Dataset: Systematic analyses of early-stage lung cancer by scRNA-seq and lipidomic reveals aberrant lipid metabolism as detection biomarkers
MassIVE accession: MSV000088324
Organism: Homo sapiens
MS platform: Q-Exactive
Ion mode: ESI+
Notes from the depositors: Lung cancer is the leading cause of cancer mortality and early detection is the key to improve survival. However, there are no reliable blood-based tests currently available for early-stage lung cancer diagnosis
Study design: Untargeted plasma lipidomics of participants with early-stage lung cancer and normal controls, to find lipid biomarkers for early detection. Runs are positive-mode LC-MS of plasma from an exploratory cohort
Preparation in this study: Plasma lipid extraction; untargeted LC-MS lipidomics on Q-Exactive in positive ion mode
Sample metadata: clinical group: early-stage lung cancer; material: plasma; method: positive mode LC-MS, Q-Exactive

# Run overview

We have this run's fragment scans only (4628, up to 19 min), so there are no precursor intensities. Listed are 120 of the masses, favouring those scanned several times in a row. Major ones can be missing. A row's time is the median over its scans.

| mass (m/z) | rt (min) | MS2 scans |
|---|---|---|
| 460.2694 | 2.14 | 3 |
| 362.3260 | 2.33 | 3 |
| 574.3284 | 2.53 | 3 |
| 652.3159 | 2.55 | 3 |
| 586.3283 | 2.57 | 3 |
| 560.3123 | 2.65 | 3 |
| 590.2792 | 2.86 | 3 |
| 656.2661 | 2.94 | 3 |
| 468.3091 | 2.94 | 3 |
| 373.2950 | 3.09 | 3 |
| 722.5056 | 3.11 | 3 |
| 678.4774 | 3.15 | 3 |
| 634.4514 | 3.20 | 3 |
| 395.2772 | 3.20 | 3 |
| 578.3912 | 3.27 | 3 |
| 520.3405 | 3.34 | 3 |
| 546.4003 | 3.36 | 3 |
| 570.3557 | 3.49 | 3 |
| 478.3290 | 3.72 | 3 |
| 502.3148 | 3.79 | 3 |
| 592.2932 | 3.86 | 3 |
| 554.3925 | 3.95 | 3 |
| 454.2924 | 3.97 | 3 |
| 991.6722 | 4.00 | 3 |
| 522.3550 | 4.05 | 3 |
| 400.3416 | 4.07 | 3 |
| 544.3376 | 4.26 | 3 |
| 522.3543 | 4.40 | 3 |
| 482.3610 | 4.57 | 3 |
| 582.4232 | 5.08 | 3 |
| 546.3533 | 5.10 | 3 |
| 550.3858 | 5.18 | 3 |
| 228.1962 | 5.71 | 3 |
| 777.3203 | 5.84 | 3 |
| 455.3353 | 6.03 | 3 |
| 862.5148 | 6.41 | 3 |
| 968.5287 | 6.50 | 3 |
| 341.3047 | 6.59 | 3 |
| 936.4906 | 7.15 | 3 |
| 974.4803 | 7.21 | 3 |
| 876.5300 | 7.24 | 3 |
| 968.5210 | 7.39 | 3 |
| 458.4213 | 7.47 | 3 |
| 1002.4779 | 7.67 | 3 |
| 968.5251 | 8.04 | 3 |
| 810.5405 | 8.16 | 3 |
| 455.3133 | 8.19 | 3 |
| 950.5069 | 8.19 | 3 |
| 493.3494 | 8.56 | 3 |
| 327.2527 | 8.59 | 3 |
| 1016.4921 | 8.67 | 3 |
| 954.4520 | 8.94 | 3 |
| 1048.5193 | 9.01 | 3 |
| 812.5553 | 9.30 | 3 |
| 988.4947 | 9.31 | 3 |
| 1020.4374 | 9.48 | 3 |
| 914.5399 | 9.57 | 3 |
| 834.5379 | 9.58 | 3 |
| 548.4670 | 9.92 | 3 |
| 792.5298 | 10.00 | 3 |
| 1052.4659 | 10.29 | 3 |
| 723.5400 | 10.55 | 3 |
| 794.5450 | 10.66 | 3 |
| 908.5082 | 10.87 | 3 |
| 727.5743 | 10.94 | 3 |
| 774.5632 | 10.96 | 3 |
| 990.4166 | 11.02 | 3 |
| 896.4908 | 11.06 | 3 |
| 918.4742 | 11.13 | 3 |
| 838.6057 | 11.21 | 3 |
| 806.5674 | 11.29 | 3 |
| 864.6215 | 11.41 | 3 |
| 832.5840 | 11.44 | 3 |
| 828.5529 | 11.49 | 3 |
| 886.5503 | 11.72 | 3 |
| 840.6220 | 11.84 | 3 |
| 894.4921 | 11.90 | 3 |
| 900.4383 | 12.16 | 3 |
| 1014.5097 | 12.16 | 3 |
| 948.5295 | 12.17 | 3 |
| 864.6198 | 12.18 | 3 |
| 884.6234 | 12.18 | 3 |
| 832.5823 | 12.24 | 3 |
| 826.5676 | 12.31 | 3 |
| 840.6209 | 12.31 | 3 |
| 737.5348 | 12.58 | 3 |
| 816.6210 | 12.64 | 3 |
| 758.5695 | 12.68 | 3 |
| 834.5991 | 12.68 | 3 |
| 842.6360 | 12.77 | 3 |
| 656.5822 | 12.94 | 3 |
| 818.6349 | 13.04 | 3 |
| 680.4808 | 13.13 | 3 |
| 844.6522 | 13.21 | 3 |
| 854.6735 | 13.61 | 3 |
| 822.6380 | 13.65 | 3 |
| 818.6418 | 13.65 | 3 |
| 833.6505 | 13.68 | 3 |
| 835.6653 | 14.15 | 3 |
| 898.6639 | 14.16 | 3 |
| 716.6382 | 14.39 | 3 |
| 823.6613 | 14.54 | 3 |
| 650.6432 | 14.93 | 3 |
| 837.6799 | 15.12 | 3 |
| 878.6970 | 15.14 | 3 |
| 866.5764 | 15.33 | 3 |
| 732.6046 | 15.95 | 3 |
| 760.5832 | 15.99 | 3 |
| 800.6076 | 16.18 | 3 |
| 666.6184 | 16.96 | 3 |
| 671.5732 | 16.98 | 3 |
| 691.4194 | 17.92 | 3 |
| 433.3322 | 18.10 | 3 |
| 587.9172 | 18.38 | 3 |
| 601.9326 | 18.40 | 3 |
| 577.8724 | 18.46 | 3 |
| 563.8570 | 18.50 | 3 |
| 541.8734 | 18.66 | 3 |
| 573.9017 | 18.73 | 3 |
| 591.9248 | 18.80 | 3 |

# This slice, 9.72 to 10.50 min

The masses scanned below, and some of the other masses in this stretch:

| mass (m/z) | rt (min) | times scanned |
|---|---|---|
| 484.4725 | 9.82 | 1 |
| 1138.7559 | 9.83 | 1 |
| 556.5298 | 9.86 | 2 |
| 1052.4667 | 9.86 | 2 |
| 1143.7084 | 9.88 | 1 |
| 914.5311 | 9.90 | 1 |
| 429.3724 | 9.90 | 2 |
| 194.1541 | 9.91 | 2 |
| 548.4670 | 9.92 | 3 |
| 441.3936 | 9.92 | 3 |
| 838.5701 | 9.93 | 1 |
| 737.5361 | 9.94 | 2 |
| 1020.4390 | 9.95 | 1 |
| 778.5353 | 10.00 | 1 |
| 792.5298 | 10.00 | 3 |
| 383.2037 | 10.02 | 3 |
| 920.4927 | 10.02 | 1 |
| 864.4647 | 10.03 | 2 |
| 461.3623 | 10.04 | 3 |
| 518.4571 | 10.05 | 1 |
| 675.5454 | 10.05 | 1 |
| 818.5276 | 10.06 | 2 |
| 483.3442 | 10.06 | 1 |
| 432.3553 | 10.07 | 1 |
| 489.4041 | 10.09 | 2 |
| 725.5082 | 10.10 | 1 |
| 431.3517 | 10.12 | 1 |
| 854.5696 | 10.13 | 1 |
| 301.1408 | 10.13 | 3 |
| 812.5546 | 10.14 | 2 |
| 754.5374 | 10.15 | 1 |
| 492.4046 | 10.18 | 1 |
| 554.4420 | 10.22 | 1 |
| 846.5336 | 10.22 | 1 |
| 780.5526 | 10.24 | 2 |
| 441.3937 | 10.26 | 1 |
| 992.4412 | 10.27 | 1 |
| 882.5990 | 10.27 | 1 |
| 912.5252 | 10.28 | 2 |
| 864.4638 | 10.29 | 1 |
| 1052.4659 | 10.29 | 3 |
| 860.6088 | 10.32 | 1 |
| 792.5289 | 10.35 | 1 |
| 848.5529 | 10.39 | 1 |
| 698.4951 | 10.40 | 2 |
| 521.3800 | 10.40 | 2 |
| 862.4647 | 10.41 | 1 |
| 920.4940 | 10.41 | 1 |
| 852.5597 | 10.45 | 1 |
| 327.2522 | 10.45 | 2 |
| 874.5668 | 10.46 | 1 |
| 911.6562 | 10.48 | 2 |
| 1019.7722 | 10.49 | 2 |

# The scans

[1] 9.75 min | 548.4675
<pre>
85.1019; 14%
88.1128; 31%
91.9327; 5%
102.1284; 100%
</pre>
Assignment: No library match. Formula candidates: C34H62NO4+ 0.79. Assuming C34H62NO4+: assigned product ions: 102.1284 C6H16N+, 88.1128 C5H14N+, 85.1019 C6H13+.

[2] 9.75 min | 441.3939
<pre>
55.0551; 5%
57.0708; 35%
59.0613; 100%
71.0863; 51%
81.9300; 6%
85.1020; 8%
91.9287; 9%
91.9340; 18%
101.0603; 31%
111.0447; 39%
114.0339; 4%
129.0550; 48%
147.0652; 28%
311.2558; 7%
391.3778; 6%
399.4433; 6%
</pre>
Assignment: Ion C27H53O4+, likely [M+H]+ of C27H52O4; structure open. Likely class: Fatty Acyls.
Ranked candidates for C27H52O4 [M+H]+: CCCCCCCCCCCCCOC(=O)CCCCC(=O)OCCCCCCCC (in silico) (0.14); none of these (0.86)
Annotated peaks: 147.0652: C6H11O4+; 129.0550: C6H9O3+; 111.0447: C6H7O2+; 101.0603: C5H9O2+; 85.1020: C6H13+; 71.0863: C5H11+; 57.0708: C4H9+; 55.0551: C4H7+

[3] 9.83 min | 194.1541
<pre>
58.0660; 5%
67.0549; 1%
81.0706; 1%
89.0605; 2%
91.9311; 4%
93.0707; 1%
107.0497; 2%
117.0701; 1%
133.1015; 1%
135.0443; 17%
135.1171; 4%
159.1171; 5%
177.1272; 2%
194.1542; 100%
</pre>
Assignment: Ion C12H20NO+, likely [M+H]+ of C12H19NO; structure open.

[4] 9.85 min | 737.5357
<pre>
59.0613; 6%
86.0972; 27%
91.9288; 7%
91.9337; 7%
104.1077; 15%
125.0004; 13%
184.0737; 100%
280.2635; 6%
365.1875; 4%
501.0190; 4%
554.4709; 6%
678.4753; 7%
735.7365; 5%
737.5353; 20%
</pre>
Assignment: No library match. Formula: undetermined. Fragments with one fitting formula: 104.1077 C5H14NO+, 86.0972 C5H12N+, 59.0613 C2H7N2+.

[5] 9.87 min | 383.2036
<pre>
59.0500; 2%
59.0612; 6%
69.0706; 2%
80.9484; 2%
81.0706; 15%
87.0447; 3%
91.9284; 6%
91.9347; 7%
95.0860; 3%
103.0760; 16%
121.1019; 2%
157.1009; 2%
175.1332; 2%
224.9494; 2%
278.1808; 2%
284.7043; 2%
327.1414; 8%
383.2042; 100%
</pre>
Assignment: [M+Na]+ of C18H32O7, probably Tributyl citrate, CCCCOC(=O)CC(O)(CC(=O)OCCCC)C(=O)OCCCC. A better scan would help confirm this.
Ranked candidates for C18H32O7 [M+Na]+: Tributyl citrate, CCCCOC(=O)CC(O)(CC(=O)OCCCC)C(=O)OCCCC (0.70); none of these (0.30)
Annotated peaks: 383.2042: C18H32NaO7+ precursor; 327.1414: C14H24NaO7+; 175.1332: C9H19O3+; 157.1009: C12H13+; 121.1019: C9H13+; 103.0760: C5H11O2+ from *C(=O)OCCCC; 95.0860: C7H11+; 87.0447: C4H7O2+; 81.0706: C6H9+; 69.0706: C5H9+; 59.0500: C3H7O+

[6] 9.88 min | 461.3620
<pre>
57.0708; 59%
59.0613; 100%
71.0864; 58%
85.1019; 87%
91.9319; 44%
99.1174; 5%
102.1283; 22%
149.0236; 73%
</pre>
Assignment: Ion formula C29H49O4+; adduct and structure open. Likely class: Benzene and substituted derivatives.
Annotated peaks: 149.0236: C8H5O3+; 99.1174: C7H15+; 85.1019: C6H13+; 71.0864: C5H11+; 57.0708: C4H9+

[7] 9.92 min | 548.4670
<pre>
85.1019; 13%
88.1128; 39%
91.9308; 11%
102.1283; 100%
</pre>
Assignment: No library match. Formula candidates: C34H62NO4+ 0.79. Fragments with one fitting formula: 102.1283 C6H16N+, 88.1128 C5H14N+, 85.1019 C6H13+.

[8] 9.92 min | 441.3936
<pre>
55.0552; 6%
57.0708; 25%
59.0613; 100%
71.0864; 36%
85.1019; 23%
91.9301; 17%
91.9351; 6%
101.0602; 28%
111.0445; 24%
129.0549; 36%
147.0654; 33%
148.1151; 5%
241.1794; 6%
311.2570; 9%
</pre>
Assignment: Ion C27H53O4+, likely [M+H]+ of C27H52O4; structure open. Likely class: Fatty Acyls.
Ranked candidates for C27H52O4 [M+H]+: CCCCCCCCCCCCCOC(=O)CCCCC(=O)OCCCCCCCC (in silico) (0.14); none of these (0.86)
Annotated peaks: 311.2570: C19H35O3+; 241.1794: C14H25O3+; 147.0654: C6H11O4+; 129.0549: C6H9O3+; 111.0445: C6H7O2+; 101.0602: C5H9O2+; 85.1019: C6H13+; 71.0864: C5H11+; 57.0708: C4H9+; 55.0552: C4H7+

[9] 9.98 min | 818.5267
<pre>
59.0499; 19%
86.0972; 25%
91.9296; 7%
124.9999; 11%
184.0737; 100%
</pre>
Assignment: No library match. Formula: undetermined. Fragments with one fitting formula: 86.0972 C5H12N+, 59.0499 C3H7O+.

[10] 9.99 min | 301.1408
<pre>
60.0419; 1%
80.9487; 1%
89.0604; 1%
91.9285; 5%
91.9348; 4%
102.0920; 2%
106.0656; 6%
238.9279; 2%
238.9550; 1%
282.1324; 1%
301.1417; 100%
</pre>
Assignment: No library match. Formula: undetermined. Fragments with one fitting formula: 106.0656 C7H8N+, 89.0604 C4H9O2+.

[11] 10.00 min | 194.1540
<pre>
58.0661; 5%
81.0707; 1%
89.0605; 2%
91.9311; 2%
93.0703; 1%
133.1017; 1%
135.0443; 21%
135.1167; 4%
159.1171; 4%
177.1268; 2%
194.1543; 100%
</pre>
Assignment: Ion C12H20NO+, likely [M+H]+ of C12H19NO; structure open.

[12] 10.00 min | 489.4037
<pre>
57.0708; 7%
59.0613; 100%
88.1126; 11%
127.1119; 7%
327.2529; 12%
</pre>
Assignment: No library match. Formula: undetermined. Fragments with one fitting formula: 88.1126 C5H14N+, 59.0613 C2H7N2+, 57.0708 C4H9+.

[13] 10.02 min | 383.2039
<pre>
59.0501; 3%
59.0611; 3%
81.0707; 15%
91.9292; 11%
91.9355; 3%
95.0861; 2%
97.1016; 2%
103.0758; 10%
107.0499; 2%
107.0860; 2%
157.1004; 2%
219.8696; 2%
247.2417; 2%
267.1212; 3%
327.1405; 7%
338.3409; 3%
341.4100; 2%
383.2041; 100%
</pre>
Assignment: [M+Na]+ of C18H32O7, probably Tributyl citrate, CCCCOC(=O)CC(O)(CC(=O)OCCCC)C(=O)OCCCC. Likely class: Carboxylic acids and derivatives. Another ion of the same compound would help confirm this.
Annotated peaks: 383.2041: C18H32NaO7+ precursor; 327.1405: C14H24NaO7+; 267.1212: C12H20NaO5+; 107.0860: C8H11+; 107.0499: C7H7O+; 103.0758: C5H11O2+ from *C(=O)OCCCC; 97.1016: C7H13+; 95.0861: C7H11+; 81.0707: C6H9+; 59.0501: C3H7O+

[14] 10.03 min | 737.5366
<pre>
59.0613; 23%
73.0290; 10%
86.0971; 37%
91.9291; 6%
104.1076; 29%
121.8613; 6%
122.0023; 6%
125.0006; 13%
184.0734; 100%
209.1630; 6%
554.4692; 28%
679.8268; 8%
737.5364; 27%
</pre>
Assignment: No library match. Formula candidates: C43H75N2NaO4P+ 0.09. Fragments with one fitting formula: 104.1076 C5H14NO+, 86.0971 C5H12N+, 73.0290 C3H5O2+, 59.0613 C2H7N2+.

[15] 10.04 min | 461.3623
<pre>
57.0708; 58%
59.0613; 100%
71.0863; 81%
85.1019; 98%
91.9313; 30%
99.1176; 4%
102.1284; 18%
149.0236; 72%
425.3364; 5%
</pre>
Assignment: Ion formula C29H49O4+; adduct and structure open. Likely class: Benzene and substituted derivatives.
Annotated peaks: 149.0236: C8H5O3+; 99.1176: C7H15+; 85.1019: C6H13+; 71.0863: C5H11+; 57.0708: C4H9+

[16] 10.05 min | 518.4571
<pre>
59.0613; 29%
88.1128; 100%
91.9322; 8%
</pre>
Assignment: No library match. Formula: undetermined. Fragments with one fitting formula: 88.1128 C5H14N+, 59.0613 C2H7N2+.

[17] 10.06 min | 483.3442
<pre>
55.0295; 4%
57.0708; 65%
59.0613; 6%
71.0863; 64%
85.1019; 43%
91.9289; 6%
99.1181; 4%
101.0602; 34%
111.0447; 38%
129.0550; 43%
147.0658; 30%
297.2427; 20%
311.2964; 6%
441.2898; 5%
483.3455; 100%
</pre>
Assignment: Tentatively 2-O-(8-methylnonyl) 1-O-undecyl benzene-1,2-dicarboxylate, CCCCCCCCCCCOC(=O)c1ccccc1C(=O)OCCCCCCCC(C)C or a related isomer (C29H48O4, [M+Na]+). Another ion of the same compound would help confirm this.
Annotated peaks: 483.3455: C29H48NaO4+ precursor; 311.2964: C20H39O2+; 147.0658: C6H11O4+; 129.0550: C6H9O3+; 111.0447: C6H7O2+; 101.0602: C5H9O2+; 99.1181: C7H15+; 85.1019: C6H13+; 71.0863: C5H11+; 57.0708: C4H9+

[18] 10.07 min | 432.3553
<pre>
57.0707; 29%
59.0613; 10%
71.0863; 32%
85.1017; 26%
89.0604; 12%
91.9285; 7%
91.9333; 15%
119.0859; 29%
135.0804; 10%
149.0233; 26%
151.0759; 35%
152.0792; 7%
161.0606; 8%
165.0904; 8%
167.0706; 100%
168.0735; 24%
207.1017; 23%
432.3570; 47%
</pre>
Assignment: Best ion formula, uncertain: C28H47O3+. What was isolated is the M+1 isotope of that ion.

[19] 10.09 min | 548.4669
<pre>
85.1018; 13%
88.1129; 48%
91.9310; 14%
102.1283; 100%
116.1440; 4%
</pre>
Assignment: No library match. Formula candidates: C34H62NO4+ 0.80. Fragments with one fitting formula: 102.1283 C6H16N+, 88.1129 C5H14N+, 85.1018 C6H13+.

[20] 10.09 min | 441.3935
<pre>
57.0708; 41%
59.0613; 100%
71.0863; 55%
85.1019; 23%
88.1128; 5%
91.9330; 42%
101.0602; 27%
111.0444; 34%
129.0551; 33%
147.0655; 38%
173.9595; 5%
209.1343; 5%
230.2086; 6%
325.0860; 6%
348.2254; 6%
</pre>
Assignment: Ion C27H53O4+, likely [M+H]+ of C27H52O4; structure open.
Ranked candidates for C27H52O4 [M+H]+: CCCCCCCCCCCCCOC(=O)CCCCC(=O)OCCCCCCCC (in silico) (0.14); none of these (0.86)
Annotated peaks: 147.0655: C6H11O4+; 129.0551: C6H9O3+; 111.0444: C6H7O2+; 101.0602: C5H9O2+; 85.1019: C6H13+; 71.0863: C5H11+; 57.0708: C4H9+

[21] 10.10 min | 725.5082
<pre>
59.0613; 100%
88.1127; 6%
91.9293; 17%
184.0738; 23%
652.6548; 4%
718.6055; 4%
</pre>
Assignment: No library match. Formula: undetermined. Fragments with one fitting formula: 88.1127 C5H14N+, 59.0613 C2H7N2+.

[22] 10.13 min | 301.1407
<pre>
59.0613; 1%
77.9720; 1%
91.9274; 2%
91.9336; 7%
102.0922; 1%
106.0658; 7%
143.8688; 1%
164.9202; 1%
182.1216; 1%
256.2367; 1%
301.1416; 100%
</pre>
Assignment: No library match. Formula: undetermined. Fragments with one fitting formula: 106.0658 C7H8N+, 59.0613 C2H7N2+.

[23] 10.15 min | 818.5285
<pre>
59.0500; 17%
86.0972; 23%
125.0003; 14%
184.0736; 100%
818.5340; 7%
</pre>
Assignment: Likely the lipid PC 38:8;O (C46H76NO9P, [M+H]+). A better scan would help confirm this.
Annotated peaks: 818.5340: C46H77NO9P+ precursor; 184.0736: C5H15NO4P+; 125.0003: C2H6O4P+; 86.0972: C5H12N+; 59.0500: C3H7O+

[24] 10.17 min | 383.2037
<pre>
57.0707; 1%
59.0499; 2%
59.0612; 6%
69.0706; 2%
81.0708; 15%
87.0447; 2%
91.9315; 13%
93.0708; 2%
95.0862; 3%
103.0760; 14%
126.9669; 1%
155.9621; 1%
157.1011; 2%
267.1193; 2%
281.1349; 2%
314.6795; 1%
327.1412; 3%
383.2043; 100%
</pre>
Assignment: [M+Na]+ of C18H32O7, probably Tributyl citrate, CCCCOC(=O)CC(O)(CC(=O)OCCCC)C(=O)OCCCC. Likely class: Carboxylic acids and derivatives. Another ion of the same compound would help confirm this.
Annotated peaks: 383.2043: C18H32NaO7+ precursor; 327.1412: C14H24NaO7+; 267.1193: C12H20NaO5+; 157.1011: C12H13+; 103.0760: C5H11O2+ from *C(=O)OCCCC; 95.0862: C7H11+; 93.0708: C7H9+; 87.0447: C4H7O2+; 81.0708: C6H9+; 69.0706: C5H9+; 59.0499: C3H7O+; 57.0707: C4H9+ from *CCCC

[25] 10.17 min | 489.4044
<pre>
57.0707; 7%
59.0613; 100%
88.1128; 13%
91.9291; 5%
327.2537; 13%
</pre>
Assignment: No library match. Formula: undetermined. Fragments with one fitting formula: 88.1128 C5H14N+, 59.0613 C2H7N2+, 57.0707 C4H9+.

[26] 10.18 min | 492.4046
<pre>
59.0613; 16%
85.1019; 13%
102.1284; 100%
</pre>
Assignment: Best ion formula, uncertain: C30H54NO4+.
Annotated peaks: 85.1019: C6H13+

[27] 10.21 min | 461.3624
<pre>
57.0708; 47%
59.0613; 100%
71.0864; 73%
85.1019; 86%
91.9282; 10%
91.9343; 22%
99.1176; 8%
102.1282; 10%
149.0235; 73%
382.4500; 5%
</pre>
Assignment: Ion formula C29H49O4+; adduct and structure open. Likely class: Benzene and substituted derivatives.
Annotated peaks: 149.0235: C8H5O3+; 99.1176: C7H15+; 85.1019: C6H13+; 71.0864: C5H11+; 57.0708: C4H9+

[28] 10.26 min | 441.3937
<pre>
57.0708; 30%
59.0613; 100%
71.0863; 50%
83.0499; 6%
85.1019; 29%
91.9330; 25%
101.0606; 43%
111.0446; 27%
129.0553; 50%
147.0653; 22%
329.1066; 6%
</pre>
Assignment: Ion C27H53O4+, likely [M+H]+ of C27H52O4; structure open.
Ranked candidates for C27H52O4 [M+H]+: CCCCCCCCCCCCCOC(=O)CCCCC(=O)OCCCCCCCC (in silico) (0.14); none of these (0.86)
Annotated peaks: 147.0653: C6H11O4+; 129.0553: C6H9O3+; 111.0446: C6H7O2+; 101.0606: C5H9O2+; 85.1019: C6H13+; 83.0499: C5H7O+; 71.0863: C5H11+; 57.0708: C4H9+

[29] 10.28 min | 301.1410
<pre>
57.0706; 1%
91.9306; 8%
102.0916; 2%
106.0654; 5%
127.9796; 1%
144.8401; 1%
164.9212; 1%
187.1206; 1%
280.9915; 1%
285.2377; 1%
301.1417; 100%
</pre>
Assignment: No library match. Formula: undetermined. Fragments with one fitting formula: 106.0654 C7H8N+, 57.0706 C4H9+.

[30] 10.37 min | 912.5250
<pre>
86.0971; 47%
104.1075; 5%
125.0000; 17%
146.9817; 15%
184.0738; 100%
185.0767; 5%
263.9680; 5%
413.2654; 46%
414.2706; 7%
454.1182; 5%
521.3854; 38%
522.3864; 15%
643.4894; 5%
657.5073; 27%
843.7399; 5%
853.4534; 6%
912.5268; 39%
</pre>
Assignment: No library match. Formula: undetermined. Fragments with one fitting formula: 104.1075 C5H14NO+, 86.0971 C5H12N+.

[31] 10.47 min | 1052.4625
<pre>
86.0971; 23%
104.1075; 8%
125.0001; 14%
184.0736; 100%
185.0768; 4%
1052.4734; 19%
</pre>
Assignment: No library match. Formula: undetermined. Fragments with one fitting formula: 104.1075 C5H14NO+, 86.0971 C5H12N+.

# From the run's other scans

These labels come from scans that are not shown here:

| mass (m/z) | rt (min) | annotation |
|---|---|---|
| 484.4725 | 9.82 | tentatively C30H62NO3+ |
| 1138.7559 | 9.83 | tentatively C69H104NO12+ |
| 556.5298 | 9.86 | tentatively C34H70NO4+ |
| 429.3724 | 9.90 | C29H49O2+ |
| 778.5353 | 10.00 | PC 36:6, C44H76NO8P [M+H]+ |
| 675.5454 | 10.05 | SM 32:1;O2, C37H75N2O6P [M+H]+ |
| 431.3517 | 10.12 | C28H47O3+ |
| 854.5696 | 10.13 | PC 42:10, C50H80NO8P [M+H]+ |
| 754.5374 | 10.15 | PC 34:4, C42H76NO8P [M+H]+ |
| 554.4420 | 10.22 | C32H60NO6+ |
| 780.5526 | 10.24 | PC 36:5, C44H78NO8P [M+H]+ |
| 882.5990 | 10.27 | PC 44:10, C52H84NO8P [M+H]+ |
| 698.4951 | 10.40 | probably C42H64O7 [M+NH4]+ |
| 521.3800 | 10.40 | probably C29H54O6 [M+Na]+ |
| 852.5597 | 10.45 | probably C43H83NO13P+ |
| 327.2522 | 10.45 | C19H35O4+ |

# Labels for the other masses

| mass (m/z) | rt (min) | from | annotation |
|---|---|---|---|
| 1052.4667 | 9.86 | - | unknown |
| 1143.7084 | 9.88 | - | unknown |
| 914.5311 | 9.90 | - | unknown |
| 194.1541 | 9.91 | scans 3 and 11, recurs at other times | probably C12H19NO [M+H]+ (perhaps background, or a peak's tail) |
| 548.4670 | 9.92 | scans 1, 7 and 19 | unknown |
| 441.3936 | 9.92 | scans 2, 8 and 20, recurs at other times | probably C27H52O4 [M+H]+ (perhaps background, or a peak's tail) |
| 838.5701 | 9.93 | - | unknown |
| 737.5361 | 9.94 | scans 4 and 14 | unknown |
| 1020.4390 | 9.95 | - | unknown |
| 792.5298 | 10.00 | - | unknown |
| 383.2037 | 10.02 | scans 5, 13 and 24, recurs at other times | likely Tributyl citrate, C18H32O7 [M+Na]+, usually a lab contaminant (perhaps background, or a peak's tail) |
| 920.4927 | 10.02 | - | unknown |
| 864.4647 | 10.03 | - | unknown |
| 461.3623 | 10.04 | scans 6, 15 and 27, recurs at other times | C29H49O4+ (perhaps background, or a peak's tail) |
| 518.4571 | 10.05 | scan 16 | unknown |
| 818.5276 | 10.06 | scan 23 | likely PC 38:8;O, C46H76NO9P [M+H]+ |
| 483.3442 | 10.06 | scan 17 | tentatively 2-O-(8-methylnonyl) 1-O-undecyl benzene-1,2-dicarboxylate or an isomer, C29H48O4 [M+Na]+, usually a lab contaminant |
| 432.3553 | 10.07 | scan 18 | perhaps an isotope peak of C28H47O3+ |
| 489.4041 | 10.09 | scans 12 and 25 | unknown |
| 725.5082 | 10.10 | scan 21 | unknown |
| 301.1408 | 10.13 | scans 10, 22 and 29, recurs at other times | unknown (perhaps background, or a peak's tail) |
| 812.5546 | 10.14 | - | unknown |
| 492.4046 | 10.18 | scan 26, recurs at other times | tentatively C30H54NO4+ (perhaps background, or a peak's tail) |
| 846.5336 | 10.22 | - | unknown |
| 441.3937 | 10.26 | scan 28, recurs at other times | probably C27H52O4 [M+H]+ (perhaps background, or a peak's tail) |
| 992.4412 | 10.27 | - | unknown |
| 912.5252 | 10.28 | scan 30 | unknown |
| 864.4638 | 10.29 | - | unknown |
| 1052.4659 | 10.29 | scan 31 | unknown |
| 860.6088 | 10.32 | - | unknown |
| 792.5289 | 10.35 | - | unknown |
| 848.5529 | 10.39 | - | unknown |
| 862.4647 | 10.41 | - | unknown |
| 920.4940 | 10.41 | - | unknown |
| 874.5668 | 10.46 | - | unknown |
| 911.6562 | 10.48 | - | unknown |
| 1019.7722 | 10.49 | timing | probably [2M+Na]+ of the molecule that gives 521.3800 (C29H54O6) |

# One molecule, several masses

- At 10.40 min, 2 masses probably come from one molecule, C29H54O6: 521.3800 [M+Na]+ and 1019.7722 [2M+Na]+.